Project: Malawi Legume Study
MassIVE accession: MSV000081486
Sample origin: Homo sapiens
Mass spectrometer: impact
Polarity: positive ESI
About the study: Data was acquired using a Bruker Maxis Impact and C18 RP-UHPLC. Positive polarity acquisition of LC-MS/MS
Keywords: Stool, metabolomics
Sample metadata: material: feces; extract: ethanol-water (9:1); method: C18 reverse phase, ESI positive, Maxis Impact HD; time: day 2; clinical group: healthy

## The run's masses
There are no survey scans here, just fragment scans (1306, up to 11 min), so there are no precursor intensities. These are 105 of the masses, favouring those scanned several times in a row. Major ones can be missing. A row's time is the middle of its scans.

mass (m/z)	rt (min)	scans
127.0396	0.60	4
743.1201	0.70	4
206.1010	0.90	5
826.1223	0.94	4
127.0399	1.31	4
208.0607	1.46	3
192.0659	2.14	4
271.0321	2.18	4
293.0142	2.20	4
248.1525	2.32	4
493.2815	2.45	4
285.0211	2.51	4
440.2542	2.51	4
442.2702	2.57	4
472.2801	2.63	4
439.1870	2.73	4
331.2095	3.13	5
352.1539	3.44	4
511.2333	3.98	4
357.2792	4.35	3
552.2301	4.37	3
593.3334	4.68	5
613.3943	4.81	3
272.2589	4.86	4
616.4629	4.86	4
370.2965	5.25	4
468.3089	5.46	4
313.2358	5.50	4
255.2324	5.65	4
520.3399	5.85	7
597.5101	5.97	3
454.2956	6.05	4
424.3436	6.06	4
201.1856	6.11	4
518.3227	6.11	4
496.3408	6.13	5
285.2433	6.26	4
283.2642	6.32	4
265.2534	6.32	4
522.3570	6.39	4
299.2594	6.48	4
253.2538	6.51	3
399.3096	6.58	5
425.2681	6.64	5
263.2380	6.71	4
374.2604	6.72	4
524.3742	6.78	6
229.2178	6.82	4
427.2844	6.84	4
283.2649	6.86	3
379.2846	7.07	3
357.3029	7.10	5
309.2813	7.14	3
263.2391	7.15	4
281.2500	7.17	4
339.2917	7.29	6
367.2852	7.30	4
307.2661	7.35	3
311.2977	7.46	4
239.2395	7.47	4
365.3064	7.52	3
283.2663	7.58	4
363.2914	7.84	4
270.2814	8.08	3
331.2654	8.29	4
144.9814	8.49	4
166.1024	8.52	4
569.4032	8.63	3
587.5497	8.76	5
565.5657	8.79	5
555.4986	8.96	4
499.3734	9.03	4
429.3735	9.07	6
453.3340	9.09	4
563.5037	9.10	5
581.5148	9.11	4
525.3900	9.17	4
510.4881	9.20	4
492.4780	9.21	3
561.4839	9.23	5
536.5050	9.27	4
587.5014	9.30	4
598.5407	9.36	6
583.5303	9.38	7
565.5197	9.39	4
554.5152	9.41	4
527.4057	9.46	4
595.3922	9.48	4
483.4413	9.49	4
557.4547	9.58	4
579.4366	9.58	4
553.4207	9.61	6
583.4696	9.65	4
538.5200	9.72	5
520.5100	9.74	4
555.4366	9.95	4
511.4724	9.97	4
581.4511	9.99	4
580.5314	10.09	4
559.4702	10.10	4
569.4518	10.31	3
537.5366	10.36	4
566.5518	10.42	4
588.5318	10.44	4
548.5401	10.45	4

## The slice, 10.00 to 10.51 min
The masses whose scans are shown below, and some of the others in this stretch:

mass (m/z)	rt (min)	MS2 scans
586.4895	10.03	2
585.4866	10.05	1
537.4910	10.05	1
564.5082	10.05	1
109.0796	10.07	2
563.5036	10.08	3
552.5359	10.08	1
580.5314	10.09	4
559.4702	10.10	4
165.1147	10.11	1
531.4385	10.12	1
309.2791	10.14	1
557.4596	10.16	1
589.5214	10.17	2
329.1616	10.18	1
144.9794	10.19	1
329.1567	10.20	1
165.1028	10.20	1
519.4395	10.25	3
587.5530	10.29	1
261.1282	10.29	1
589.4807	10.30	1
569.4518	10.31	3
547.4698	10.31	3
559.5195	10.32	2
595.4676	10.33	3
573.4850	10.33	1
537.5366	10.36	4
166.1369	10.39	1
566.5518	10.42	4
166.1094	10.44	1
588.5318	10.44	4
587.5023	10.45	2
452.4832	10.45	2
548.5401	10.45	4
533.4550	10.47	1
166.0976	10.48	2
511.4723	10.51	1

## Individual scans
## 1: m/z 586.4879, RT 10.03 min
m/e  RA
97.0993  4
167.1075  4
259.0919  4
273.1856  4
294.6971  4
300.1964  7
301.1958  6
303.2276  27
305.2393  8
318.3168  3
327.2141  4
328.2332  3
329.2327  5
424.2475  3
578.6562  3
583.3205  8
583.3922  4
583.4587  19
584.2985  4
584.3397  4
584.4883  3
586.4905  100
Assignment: Unknown.

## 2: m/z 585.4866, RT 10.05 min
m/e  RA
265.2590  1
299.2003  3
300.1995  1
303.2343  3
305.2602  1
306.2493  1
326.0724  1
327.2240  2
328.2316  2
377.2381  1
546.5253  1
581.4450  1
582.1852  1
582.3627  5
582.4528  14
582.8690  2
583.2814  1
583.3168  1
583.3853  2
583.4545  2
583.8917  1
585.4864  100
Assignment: Tentative composition C36H66NaO4+. This ion alone may not settle the call.

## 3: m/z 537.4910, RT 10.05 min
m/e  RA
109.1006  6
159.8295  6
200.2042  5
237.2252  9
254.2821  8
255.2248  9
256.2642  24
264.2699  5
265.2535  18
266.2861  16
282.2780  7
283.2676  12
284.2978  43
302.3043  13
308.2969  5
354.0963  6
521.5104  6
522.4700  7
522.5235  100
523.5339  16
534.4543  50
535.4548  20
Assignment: Tentative composition C34H65O4+. A better scan would help confirm this. Some main peaks are unassigned, so the spectrum may be mixed.

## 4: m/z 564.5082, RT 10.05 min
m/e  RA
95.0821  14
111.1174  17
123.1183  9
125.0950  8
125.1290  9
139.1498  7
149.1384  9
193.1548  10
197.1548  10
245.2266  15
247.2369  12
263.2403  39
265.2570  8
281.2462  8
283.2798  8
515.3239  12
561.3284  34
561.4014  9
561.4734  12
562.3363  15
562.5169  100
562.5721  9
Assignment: By mass alone: 139.1498 C10H19+, 123.1183 C9H15+, 111.1174 C8H15+.

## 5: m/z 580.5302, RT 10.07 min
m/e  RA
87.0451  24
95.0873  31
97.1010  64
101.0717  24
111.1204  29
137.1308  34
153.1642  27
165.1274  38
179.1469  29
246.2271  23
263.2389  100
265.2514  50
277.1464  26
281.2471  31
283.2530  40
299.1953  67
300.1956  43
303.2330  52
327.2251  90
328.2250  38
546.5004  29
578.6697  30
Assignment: Tentative composition C36H70NO4+. A better scan would help confirm this.

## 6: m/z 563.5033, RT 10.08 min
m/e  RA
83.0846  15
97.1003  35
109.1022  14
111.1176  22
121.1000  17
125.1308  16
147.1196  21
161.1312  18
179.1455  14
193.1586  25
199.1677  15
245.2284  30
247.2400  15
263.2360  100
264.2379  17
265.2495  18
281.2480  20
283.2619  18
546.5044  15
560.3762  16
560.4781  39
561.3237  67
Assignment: Tentative composition C36H67O4+. (p = 0.59).
Annotated peaks:
- 83.0846 C6H11+
- 97.1003 C7H13+
- 109.1022 C8H13+
- 111.1176 C8H15+
- 121.1000 C9H13+
- 193.1586 C13H21O+
- 245.2284 C18H29+
- 263.2360 C18H31O+
- 281.2480 C18H33O2+
- 283.2619 C18H35O2+

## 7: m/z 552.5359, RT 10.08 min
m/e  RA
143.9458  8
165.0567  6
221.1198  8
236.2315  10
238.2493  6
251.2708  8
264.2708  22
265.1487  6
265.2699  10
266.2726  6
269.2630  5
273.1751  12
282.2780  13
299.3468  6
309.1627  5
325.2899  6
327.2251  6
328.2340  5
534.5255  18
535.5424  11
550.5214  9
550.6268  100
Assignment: Tentative composition C35H70NO3+. Some main peaks are unassigned, so the spectrum may be mixed.

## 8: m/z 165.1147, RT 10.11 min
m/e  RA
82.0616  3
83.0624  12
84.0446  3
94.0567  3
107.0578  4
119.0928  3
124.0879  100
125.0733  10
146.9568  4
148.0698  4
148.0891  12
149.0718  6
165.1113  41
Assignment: Ion formula C8H13N4+; adduct and structure open. A better scan would help confirm this. (p = 0.96).
Annotated peaks:
- 124.0879 C6H10N3+ (C2H3N lost)

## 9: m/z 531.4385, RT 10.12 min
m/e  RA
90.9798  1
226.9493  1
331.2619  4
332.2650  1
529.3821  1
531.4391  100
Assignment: Tentative composition C32H60NaO4+. This ion alone may not settle the call. (p = 0.86).
Annotated peaks:
- 90.9798 C3NaO2+
- 331.2619 C20H36NaO2+
- 531.4391 C32H60NaO4+ (precursor)

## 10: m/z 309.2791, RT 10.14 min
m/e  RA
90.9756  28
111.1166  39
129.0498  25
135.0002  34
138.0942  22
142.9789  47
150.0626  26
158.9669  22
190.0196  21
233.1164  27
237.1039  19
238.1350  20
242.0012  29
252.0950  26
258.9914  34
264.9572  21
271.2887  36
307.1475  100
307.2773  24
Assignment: Ion formula C20H37O2+; adduct and structure open. A better scan would help confirm this.

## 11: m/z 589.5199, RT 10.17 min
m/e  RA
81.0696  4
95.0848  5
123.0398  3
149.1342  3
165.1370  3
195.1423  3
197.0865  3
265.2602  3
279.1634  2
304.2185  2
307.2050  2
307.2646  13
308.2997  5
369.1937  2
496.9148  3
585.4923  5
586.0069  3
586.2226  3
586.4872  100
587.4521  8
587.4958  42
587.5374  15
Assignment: Tentative composition C38H69O4+. A better scan would help confirm this. Some main peaks are unassigned, so the spectrum may be mixed.

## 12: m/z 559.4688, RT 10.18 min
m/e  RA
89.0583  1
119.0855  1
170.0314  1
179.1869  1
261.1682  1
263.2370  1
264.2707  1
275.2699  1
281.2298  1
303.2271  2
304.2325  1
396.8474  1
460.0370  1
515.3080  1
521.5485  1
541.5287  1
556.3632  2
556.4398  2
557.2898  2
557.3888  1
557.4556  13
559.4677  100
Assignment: Tentative composition C36H63O4+. A better scan would help confirm this.

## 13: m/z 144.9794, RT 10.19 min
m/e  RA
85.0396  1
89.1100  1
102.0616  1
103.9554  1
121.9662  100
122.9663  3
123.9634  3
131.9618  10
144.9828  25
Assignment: Likely inorganic or metal-containing ion. A better scan would help confirm this. (p = 0.65)

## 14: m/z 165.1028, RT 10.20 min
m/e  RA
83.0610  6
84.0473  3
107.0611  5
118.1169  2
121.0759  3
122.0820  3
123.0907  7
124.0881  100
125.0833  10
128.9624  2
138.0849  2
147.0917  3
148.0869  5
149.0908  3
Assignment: Tentative composition C9H13N2O+. This ion alone may not settle the call. (p = 0.71).
Annotated peaks:
- 83.0610 C4H7N2+ (C5H6O lost)
- 107.0611 C6H7N2+ (C3H6O lost)
- 123.0907 C7H11N2+ (C2H2O lost)

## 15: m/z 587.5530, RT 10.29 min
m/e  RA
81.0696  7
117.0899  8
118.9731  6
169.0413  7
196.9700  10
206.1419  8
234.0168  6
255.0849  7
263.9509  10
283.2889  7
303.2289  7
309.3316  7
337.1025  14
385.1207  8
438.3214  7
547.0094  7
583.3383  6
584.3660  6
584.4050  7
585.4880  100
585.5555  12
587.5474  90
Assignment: Tentative composition C36H72N2NaO2+. This ion alone may not settle the call.

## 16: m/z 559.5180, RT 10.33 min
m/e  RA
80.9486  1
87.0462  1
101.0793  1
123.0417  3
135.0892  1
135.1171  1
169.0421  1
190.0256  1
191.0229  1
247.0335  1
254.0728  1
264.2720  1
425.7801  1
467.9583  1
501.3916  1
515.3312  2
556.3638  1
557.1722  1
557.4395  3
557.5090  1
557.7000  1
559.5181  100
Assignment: Tentative composition C34H68N2NaO2+. This ion alone may not settle the call.

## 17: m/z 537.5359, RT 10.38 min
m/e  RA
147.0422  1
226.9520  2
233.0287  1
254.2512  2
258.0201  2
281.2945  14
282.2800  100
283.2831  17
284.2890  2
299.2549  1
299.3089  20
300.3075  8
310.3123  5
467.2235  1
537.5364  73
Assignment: Tentatively N-[2-(hexadecanoylamino)ethyl]hexadecanamide, CCCCCCCCCCCCCCCC(=O)NCCNC(=O)CCCCCCCCCCCCCCC or a related isomer (C34H68N2O2, [M+H]+). (p = 0.68). Class: Fatty Acyls.
Annotated peaks:
- 281.2945 C18H37N2+
- 282.2800 C18H36NO+
- 299.3089 C18H39N2O+
- 310.3123 C20H40NO+
- 537.5364 C34H69N2O2+ (precursor)

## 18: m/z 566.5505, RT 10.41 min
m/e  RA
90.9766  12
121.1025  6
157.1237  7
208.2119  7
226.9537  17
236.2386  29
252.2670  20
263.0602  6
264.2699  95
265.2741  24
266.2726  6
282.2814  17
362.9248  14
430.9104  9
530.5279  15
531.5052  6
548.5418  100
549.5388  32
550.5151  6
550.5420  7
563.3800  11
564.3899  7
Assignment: ceramide; Cer 36:1;O2; C36H71NO3; [M+H]+. Only the total of carbons and double bonds is known.
Annotated peaks:
- 121.1025 C9H13+
- 157.1237 C9H17O2+
- 236.2386 C16H30N+
- 252.2670 C17H34N+
- 264.2699 C18H34N+
- 282.2814 C18H36NO+
- 530.5279 C36H68NO+ (2 H2O lost)
- 548.5418 C36H70NO2+ (H2O lost)

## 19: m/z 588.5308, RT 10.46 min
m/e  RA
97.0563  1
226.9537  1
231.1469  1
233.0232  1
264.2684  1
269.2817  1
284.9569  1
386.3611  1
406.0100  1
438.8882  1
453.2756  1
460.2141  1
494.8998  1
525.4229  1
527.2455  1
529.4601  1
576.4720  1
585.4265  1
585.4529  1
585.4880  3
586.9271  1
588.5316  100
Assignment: Comes out with scan 18, and together they fit one molecule, C36H71NO3, as [M+H]+ there and [M+Na]+ here. Without that clue: Tentative composition C38H70NO3+. A better scan would help confirm this.

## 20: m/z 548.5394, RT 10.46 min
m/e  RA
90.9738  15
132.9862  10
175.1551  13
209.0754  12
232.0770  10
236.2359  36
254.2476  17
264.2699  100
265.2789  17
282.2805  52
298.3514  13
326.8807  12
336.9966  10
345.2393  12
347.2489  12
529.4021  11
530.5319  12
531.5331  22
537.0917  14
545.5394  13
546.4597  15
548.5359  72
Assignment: Tentative composition C36H70NO2+. (p = 0.76). Class: Sphingolipids.
Annotated peaks:
- 236.2359 C16H30N+
- 254.2476 C16H32NO+
- 264.2699 C18H34N+
- 282.2805 C18H36NO+
- 530.5319 C36H68NO+ (H2O lost)
- 548.5359 C36H70NO2+ (precursor)

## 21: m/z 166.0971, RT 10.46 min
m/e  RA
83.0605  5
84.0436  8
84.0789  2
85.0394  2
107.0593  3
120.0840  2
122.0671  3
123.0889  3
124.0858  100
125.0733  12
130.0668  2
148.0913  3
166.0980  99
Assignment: Ion C8H12N3O+, likely [M+H]+ of C8H11N3O; structure open. (p = 0.89).
Structure candidates for C8H11N3O [M+H]+, most likely first:
- CC(=O)Nc1ccc(C)c(N)n1 (in silico): 8%
- CC(=O)Nc1cc(C)cc(N)n1 (in silico): 4%
- CC(=O)Nc1nc(N)ccc1C (in silico): 3%
- something else: 85%
Annotated peaks:
- 83.0605 C4H7N2+ (C4H5NO lost)
- 84.0436 C4H6NO+ (C4H6N2 lost)
- 124.0858 C6H10N3+ (C2H2O lost)
- 166.0980 C8H12N3O+ (precursor)

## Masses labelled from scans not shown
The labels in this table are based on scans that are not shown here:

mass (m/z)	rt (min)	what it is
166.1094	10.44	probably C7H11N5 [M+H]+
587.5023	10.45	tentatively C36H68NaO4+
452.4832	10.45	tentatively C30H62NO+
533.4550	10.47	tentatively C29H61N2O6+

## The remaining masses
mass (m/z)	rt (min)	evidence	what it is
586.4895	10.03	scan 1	unlabelled
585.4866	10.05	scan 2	tentatively C36H66NaO4+
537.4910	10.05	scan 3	tentatively C34H65O4+ (the spectrum may be mixed)
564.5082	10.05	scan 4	unlabelled
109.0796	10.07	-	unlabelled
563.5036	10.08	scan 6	tentatively C36H67O4+
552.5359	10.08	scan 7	tentatively C35H70NO3+ (the spectrum may be mixed)
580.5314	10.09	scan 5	tentatively C36H70NO4+
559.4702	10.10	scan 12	tentatively C36H63O4+
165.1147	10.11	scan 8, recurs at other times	probably C8H13N4+ (perhaps background, or a peak's tail)
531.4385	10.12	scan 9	tentatively C32H60NaO4+
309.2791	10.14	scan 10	probably C20H37O2+
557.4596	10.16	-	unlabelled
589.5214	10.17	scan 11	tentatively C38H69O4+ (the spectrum may be mixed)
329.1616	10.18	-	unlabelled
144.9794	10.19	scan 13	probably an inorganic or metal-containing ion
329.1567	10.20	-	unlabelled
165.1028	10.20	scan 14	tentatively C9H13N2O+
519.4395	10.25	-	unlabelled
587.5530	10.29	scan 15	tentatively C36H72N2NaO2+
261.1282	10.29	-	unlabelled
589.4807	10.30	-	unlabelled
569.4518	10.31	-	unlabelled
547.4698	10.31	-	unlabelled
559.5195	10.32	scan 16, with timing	probably [M+Na]+ of the molecule that gives 537.5366 (tentatively N-[2-(hexadecanoylamino)ethyl]hexadecanamide or an isomer), usually a lab contaminant
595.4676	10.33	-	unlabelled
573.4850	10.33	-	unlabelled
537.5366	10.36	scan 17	tentatively N-[2-(hexadecanoylamino)ethyl]hexadecanamide or an isomer, C34H68N2O2 [M+H]+, usually a lab contaminant
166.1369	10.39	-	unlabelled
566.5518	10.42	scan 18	Cer 36:1;O2, C36H71NO3 [M+H]+
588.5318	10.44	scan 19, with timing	tentatively C38H70NO3+, though it may just be [M+Na]+ of the molecule that gives 566.5518 (Cer 36:1;O2)
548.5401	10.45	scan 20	tentatively C36H70NO2+
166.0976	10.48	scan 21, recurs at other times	probably C8H11N3O [M+H]+ (perhaps background, or a peak's tail)
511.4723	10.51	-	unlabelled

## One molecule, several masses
- At 10.36 min, 2 masses probably come from one molecule, tentatively N-[2-(hexadecanoylamino)ethyl]hexadecanamide or an isomer (C34H68N2O2), usually a lab contaminant: 537.5366 [M+H]+ and 559.5195 [M+Na]+.